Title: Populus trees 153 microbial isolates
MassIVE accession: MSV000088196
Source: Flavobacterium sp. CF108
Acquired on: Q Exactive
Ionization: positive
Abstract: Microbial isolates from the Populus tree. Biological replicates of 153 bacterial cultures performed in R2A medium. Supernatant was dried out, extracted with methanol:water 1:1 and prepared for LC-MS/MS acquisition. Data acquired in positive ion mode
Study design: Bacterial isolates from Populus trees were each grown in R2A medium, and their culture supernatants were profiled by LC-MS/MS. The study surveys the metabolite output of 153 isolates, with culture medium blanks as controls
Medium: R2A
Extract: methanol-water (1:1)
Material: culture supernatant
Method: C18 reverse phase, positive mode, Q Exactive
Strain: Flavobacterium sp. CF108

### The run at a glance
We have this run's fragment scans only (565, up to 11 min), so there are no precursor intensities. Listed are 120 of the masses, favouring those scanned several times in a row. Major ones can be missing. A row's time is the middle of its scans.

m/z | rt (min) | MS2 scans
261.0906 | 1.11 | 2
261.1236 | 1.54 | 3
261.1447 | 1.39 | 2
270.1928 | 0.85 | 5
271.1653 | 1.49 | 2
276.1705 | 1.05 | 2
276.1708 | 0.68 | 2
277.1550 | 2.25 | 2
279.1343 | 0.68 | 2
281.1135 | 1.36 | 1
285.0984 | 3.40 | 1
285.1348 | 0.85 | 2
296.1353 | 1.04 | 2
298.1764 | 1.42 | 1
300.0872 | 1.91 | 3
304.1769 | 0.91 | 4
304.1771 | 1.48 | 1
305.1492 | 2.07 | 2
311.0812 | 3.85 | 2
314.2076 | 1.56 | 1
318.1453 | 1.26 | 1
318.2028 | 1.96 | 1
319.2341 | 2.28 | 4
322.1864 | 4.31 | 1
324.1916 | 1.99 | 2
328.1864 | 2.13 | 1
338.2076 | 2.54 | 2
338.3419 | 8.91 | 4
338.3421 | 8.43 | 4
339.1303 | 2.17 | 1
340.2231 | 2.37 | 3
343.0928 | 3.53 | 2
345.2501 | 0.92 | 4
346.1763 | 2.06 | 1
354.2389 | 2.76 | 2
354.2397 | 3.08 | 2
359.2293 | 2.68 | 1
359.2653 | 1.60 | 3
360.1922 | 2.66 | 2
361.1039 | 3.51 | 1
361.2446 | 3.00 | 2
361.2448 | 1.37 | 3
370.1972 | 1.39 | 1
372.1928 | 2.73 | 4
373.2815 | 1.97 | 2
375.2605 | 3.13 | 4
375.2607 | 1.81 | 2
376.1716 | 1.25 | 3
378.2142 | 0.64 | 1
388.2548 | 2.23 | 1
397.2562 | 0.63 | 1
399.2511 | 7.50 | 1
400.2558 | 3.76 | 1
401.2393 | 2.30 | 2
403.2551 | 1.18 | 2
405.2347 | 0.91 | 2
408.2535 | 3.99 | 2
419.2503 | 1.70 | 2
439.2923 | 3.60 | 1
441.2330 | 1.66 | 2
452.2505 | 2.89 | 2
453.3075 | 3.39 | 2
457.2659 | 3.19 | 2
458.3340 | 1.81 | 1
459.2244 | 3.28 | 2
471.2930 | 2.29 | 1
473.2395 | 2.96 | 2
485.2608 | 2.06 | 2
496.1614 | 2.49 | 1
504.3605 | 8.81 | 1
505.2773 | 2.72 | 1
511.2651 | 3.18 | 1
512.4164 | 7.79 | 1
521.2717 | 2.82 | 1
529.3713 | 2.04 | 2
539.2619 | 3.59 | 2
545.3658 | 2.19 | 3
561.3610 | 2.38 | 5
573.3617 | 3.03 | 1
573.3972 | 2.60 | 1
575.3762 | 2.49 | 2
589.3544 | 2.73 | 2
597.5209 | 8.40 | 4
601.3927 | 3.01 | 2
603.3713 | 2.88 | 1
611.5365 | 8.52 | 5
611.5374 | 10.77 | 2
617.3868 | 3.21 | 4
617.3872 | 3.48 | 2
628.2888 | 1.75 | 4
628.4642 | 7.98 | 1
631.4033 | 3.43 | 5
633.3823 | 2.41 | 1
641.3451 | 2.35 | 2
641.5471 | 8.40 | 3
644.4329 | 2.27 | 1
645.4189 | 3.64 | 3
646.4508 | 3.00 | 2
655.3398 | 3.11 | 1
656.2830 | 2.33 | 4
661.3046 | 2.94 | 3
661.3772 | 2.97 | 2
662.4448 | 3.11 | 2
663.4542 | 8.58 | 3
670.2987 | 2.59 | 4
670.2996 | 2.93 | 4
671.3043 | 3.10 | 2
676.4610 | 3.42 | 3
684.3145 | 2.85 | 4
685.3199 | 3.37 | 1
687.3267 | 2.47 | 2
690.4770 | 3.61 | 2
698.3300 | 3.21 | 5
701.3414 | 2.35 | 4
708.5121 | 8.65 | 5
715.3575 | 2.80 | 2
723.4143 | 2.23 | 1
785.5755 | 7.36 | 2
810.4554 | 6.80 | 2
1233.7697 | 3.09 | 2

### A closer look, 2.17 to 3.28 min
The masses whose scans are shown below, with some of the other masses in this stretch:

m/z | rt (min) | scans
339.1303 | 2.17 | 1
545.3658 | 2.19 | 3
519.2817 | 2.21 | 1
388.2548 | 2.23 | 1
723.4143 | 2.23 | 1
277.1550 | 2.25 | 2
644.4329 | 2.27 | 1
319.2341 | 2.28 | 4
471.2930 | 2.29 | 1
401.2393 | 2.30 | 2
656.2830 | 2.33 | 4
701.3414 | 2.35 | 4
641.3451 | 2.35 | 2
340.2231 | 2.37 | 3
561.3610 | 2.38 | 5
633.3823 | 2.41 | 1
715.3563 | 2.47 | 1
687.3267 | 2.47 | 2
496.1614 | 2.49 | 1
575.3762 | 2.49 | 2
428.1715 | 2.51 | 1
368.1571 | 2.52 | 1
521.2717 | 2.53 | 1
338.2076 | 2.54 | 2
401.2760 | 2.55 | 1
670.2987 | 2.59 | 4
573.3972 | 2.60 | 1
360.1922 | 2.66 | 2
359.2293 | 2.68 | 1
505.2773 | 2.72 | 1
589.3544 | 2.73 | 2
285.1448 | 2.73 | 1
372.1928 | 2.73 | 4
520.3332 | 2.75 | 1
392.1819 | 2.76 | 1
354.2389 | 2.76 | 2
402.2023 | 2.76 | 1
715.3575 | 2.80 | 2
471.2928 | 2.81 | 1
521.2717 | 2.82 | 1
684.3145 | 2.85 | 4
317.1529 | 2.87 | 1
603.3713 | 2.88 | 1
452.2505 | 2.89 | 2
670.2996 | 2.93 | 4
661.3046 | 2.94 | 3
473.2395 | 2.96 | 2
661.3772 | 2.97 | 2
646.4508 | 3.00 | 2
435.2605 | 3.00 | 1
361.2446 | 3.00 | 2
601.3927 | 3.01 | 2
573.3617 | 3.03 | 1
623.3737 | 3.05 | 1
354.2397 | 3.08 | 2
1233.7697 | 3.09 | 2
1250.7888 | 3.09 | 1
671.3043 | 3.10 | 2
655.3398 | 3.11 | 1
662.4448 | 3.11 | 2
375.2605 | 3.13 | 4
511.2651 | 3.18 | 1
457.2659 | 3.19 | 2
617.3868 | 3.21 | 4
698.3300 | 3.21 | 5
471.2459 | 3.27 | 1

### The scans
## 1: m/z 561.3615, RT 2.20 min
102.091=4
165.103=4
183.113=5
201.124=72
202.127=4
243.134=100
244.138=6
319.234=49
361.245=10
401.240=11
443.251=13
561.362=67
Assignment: [M+H]+, C25H48N6O8, CC(=O)N(O)CCCCCNC(=O)CCC(=O)N(O)CCCCCNC(=O)CCC(=O)N(O)CCCCCN, deferoxamine [level 2]

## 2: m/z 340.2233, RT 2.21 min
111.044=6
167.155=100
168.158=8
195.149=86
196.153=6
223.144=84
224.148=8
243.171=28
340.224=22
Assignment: Fragment formulas: 243.171 C12H23N2O3+, 223.144 C12H19N2O2+, 195.149 C11H19N2O+, 167.155 C10H19N2+. Best ion formula, uncertain: C17H30N3O4+. (p = 0.78)

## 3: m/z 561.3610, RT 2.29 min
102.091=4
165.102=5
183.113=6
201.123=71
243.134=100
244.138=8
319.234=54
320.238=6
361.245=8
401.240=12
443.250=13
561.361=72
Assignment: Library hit: deferoxamine; C25H48N6O8; [M+H]+; CC(=O)N(O)CCCCCNC(=O)CCC(=O)N(O)CCCCCNC(=O)CCC(=O)N(O)CCCCCN. Belongs to Organic acids and derivatives > Carboxylic acids and derivatives.

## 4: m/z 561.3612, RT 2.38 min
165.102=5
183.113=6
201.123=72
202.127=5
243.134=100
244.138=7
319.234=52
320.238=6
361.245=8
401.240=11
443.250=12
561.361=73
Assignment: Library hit: deferoxamine; C25H48N6O8; [M+H]+; CC(=O)N(O)CCCCCNC(=O)CCC(=O)N(O)CCCCCNC(=O)CCC(=O)N(O)CCCCCN. Compound class: Organic acids and derivatives / Carboxylic acids and derivatives.

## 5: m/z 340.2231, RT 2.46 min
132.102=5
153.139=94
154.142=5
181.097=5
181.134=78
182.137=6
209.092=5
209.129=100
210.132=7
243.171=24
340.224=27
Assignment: Ion C17H30N3O4+, likely [M+H]+ of C17H29N3O4; structure open. (p = 0.98)

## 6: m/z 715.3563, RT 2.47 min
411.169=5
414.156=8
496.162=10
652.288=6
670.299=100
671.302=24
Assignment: Neutral losses: C2H7N to 670.299. Candidate ion formulas, none certain: C39H52N2NaO9+, score 0.11. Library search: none.

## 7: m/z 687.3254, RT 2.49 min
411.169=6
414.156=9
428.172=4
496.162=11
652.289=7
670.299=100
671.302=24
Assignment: Neutral losses: NH3 to 670.299. Candidate ion formulas, none certain: C37H48N2NaO9+, score 0.59; C34H47N4O11+, score 0.18; C41H46F3N2O2S+, score 0.11. The first would be C37H48N2O9 as [M+Na]+. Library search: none.

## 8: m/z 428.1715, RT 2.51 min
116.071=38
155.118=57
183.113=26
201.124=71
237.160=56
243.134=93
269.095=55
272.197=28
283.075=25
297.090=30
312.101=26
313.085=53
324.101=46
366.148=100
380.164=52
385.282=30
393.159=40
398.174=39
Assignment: By mass alone: 155.118 C8H15N2O+, 116.071 C5H10NO2+. Formula: undetermined. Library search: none.

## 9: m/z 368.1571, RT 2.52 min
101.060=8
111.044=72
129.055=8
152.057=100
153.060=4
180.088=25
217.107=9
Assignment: Ion C15H22N5O6+, likely [M+H]+ of C15H21N5O6; structure open. (p = 0.83)

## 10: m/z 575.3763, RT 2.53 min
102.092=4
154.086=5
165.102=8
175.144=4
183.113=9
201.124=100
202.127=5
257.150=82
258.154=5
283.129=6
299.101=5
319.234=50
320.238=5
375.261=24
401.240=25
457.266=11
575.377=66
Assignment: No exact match. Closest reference: deferoxamine, CC(=O)N(O)CCCCCNC(=O)CCC(=O)N(O)CCCCCNC(=O)CCC(=O)N(O)CCCCCN ([M+H]+ 561.3606), shifted by +14.0157 (+CH2). 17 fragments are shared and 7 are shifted. Likely C26H50N6O8, observed as [M+H]+. Suggests one more CH2 (methylated form or homolog). The formula is firmer than the structure.

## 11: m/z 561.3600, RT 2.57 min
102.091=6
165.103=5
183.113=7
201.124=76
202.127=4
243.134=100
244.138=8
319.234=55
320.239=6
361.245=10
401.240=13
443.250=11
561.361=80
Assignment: Level 2: deferoxamine | C25H48N6O8 | [M+H]+ | CC(=O)N(O)CCCCCNC(=O)CCC(=O)N(O)CCCCCNC(=O)CCC(=O)N(O)CCCCCN. Class: Organic acids and derivatives > Carboxylic acids and derivatives.

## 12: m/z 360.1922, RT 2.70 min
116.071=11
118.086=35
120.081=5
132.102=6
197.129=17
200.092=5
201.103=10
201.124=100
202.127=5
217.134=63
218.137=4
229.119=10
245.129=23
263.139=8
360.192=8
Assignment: Ion C19H26N3O4+, likely [M+H]+ of C19H25N3O4; structure open. (p = 0.94). Likely class: Polypeptides.
Candidates for C19H25N3O4 [M+H]+, with the chance of each: Pro-Phe-Pro, O=C(NC(Cc1ccccc1)C(=O)N1CCCC1C(=O)O)C1CCCN1, p=0.46; Phe-Pro-Pro, NC(Cc1ccccc1)C(=O)N1CCCC1C(=O)N1CCCC1C(=O)O, p=0.19; other, p=0.35

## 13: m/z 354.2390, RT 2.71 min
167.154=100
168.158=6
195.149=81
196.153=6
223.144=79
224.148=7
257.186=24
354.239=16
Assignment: Ion C18H32N3O4+, likely [M+H]+ of C18H31N3O4; structure open. (p = 0.92) Likely class: Carboxylic acids and derivatives.

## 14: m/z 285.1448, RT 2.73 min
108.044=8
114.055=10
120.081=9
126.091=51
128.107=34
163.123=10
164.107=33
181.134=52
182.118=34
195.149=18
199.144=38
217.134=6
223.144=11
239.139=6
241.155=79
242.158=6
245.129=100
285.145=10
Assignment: Neutral losses: CO2 to 241.155, C3H2O3 to 199.144. Fragment formulas: 241.155 C12H21N2O3+, 199.144 C10H19N2O2+, 181.134 C10H17N2O+, 126.091 C7H12NO+. Composition C13H21N2O5+; not identified further. (p = 0.93)

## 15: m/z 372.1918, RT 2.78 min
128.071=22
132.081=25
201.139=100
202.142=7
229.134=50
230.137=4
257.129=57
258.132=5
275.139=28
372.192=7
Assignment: Peaks explained: 257.129 C15H17N2O2+, 201.139 C13H17N2+. Ion C20H26N3O4+, likely [M+H]+ of C20H25N3O4; structure open. (p = 0.98) Likely class: Carboxylic acids and derivatives.

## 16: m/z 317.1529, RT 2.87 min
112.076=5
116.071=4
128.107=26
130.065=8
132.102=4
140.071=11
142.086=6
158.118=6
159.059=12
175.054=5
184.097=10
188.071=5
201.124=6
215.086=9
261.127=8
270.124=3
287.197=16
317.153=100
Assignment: By mass alone: 158.118 C8H16NO2+, 142.086 C7H12NO2+, 140.071 C7H10NO2+, 130.065 C9H8N+, 128.107 C7H14NO+. Formula: undetermined. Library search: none.

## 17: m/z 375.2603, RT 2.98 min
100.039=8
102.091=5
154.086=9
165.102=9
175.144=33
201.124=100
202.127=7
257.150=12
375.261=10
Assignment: Assigned product ions: 257.150 C12H21N2O4+, 201.124 C9H17N2O3+, 175.144 C8H19N2O2+, 165.102 C9H13N2O+, 154.086 C8H12NO2+, 100.039 C4H6NO2+. Ion C17H35N4O5+, likely [M+H]+ of C17H34N4O5; structure open. (p = 0.97).
Candidates for C17H34N4O5 [M+H]+, with the chance of each: CCC(=O)N(O)CCCCCNC(=O)CCC(=O)N(O)CCCCCN (in silico), p=0.19; other, p=0.81

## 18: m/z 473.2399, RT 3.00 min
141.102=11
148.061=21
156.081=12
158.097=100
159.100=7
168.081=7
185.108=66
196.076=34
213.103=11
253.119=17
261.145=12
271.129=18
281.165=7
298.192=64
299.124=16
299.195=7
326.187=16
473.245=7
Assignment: Ion C24H33N4O6+, likely [M+H]+ of C24H32N4O6; structure open. (p = 0.98)

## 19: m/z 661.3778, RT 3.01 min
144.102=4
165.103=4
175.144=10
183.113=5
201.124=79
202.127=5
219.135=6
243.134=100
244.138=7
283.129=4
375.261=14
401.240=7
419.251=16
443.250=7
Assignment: [M+H]+ of C29H52N6O11; best candidate, uncertain: N-Succinyldesferrioxamine B, CC(=O)N(O)CCCCCNC(=O)CCC(=O)N(O)CCCCCNC(=O)CCC(=O)N(O)CCCCCNC(=O)CCC(=O)O. (p = 0.52). Likely class: Fatty Acyls.
Candidates for C29H52N6O11 [M+H]+, with the chance of each: N-Succinyldesferrioxamine B, CC(=O)N(O)CCCCCNC(=O)CCC(=O)N(O)CCCCCNC(=O)CCC(=O)N(O)CCCCCNC(=O)CCC(=O)O, p=0.52; other, p=0.48

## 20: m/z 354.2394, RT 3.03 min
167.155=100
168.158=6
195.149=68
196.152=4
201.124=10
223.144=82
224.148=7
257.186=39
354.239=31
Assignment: Ion C18H32N3O4+, likely [M+H]+ of C18H31N3O4; structure open. (p = 0.92) Likely class: Carboxylic acids and derivatives.

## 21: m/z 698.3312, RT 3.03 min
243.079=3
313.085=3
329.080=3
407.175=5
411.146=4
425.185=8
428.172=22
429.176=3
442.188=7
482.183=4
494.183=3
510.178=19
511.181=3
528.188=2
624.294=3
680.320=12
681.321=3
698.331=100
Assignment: Formula only (level 4): C34H44FN7O8, [M+H]+.

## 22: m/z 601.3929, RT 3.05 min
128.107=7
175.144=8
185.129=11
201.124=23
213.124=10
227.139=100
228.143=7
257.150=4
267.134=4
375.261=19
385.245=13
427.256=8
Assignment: Fragment formulas: 385.245 C18H33N4O5+, 375.261 C17H35N4O5+, 227.139 C11H19N2O3+, 213.124 C10H17N2O3+, 201.124 C9H17N2O3+, 185.129 C9H17N2O2+. Ion C28H53N6O8+, likely [M+H]+ of C28H52N6O8; structure open. (p = 0.94).
Candidates for C28H52N6O8 [M+H]+, with the chance of each: CCC(=O)NCCCCCN(O)C(=O)CCC(=O)NCCCCCN(O)C(=O)CCC(=O)NCCCCCNC(C)=O (in silico), p=0.17; CC(=O)NCCCCCNC(=O)CCC(=O)N(O)CCCCCNC(=O)CCC(=O)NCCCCCNC(=O)CCO, p=0.06; other, p=0.77

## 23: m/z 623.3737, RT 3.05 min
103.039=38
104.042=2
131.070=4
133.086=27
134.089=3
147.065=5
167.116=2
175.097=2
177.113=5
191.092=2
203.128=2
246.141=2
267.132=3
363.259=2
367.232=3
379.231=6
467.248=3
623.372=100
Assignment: Elutes with scan 22, and together they fit one molecule, C28H52N6O8, as [M+H]+ there and [M+Na]+ here. So this ion is probably C28H52N6NaO8+.

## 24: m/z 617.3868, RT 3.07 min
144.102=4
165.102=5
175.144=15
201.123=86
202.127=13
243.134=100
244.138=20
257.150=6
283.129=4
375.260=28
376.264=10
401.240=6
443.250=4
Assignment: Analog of deferoxamine (CC(=O)N(O)CCCCCNC(=O)CCC(=O)N(O)CCCCCNC(=O)CCC(=O)N(O)CCCCCN); mass difference +56.0262, +C3H4O. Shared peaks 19, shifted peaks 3. That gives C28H52N6O9 ([M+H]+). The link is tentative.

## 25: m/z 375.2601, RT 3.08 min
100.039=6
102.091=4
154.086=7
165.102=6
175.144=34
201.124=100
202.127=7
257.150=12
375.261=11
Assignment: Ion C17H35N4O5+, likely [M+H]+ of C17H34N4O5; structure open. (p = 0.98).
Candidates for C17H34N4O5 [M+H]+, with the chance of each: CCC(=O)N(O)CCCCCNC(=O)CCC(=O)N(O)CCCCCN (in silico), p=0.19; other, p=0.81

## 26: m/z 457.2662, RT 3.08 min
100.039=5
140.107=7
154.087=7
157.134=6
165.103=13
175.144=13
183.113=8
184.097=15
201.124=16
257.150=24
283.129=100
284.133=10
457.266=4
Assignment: Best ion formula, uncertain: C21H37N4O7+. (p = 0.71)

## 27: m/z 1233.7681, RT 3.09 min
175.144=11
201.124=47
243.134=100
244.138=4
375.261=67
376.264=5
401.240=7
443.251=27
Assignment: Ion C56H105N12O18+, likely [2M+H]+ of C28H52N6O9; structure open. (p = 0.90) Likely class: Fatty Acyls. This ion alone may not settle the call.

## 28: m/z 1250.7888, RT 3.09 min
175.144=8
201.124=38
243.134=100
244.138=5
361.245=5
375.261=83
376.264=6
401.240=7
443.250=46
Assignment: Ion C56H108N13O18+, likely [2M+NH4]+ of C28H52N6O9; structure open. This ion alone may not settle the call. (p = 0.84)

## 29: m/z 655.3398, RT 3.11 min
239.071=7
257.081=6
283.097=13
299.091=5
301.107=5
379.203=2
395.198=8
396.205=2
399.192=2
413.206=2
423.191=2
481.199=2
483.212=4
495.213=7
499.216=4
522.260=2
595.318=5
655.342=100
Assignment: Neutral losses: C2H4O2 to 595.318. Formula: undetermined. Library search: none.

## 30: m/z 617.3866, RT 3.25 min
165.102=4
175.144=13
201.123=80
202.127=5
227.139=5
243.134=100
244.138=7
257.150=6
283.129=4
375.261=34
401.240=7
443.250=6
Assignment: Peaks explained: 375.261 C17H35N4O5+, 243.134 C11H19N2O4+, 201.123 C9H17N2O3+. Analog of deferoxamine (CC(=O)N(O)CCCCCNC(=O)CCC(=O)N(O)CCCCCNC(=O)CCC(=O)N(O)CCCCCN); mass difference +56.0262, +C3H4O. (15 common, 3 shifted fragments) Likely C28H52N6O9, observed as [M+H]+. The scaffold is a hypothesis.

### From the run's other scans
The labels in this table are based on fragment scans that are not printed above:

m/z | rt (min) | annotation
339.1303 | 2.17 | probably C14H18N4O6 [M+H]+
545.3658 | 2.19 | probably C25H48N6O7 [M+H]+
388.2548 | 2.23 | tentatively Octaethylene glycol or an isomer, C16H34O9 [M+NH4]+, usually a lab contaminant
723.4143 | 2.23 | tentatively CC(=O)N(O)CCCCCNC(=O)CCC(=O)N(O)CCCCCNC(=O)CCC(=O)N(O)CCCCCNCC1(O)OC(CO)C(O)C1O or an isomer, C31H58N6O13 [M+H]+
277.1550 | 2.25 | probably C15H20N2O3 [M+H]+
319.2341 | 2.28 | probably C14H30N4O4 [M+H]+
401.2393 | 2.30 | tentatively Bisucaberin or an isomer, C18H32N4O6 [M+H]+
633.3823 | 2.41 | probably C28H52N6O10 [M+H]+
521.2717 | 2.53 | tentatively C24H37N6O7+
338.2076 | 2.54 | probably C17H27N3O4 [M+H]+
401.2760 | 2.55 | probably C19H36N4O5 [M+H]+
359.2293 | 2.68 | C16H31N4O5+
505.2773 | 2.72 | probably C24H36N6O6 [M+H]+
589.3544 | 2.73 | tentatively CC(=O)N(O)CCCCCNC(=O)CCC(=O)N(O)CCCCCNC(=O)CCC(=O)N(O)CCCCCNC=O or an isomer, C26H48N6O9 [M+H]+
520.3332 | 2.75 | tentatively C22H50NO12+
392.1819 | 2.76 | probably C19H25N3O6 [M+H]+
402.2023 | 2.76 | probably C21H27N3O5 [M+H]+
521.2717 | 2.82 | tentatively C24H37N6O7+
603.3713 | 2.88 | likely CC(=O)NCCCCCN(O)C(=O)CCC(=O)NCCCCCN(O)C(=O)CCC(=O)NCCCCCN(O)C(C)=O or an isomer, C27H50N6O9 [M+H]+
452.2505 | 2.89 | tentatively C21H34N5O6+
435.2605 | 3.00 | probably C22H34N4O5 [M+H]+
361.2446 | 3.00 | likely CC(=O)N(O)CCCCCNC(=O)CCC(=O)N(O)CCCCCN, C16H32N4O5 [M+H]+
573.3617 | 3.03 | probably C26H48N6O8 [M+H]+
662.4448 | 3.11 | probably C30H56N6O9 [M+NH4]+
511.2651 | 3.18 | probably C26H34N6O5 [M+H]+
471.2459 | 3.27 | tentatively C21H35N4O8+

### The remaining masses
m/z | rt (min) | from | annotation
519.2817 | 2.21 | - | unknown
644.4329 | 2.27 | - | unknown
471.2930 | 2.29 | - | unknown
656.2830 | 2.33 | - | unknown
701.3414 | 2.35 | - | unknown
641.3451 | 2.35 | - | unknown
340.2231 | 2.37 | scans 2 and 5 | probably C17H29N3O4 [M+H]+
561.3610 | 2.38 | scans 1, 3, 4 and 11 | putatively deferoxamine, C25H48N6O8 [M+H]+
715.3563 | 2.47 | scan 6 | unknown
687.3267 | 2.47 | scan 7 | unknown
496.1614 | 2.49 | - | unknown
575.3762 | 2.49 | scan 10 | probably C26H50N6O8 [M+H]+
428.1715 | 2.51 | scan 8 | unknown
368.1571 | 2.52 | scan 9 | probably C15H21N5O6 [M+H]+
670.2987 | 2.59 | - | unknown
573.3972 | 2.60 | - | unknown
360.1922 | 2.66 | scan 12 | probably C19H25N3O4 [M+H]+
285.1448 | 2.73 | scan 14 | C13H21N2O5+
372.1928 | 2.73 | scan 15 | probably C20H25N3O4 [M+H]+
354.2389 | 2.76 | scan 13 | probably C18H31N3O4 [M+H]+
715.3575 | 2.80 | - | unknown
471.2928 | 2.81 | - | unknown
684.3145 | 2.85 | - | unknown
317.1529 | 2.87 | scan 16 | unknown
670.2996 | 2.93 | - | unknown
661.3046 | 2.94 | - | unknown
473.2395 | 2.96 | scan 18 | probably C24H32N4O6 [M+H]+
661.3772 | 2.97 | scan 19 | tentatively N-Succinyldesferrioxamine B, C29H52N6O11 [M+H]+
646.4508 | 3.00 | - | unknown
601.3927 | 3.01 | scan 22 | probably C28H52N6O8 [M+H]+
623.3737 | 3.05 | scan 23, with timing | probably [M+Na]+ of the molecule that gives 601.3927 (C28H52N6O8)
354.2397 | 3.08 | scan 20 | probably C18H31N3O4 [M+H]+
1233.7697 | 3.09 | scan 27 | probably C28H52N6O9 [2M+H]+
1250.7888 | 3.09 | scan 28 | probably C28H52N6O9 [2M+NH4]+
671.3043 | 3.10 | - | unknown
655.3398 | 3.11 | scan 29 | unknown
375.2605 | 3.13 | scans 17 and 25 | probably C17H34N4O5 [M+H]+
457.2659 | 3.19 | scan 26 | tentatively C21H37N4O7+
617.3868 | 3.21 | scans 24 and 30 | probably C28H52N6O9 [M+H]+
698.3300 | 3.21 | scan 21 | probably C34H44FN7O8 [M+H]+

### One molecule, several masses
- At 3.01 min, 2 masses probably come from one molecule, C28H52N6O8: 601.3927 [M+H]+ and 623.3737 [M+Na]+.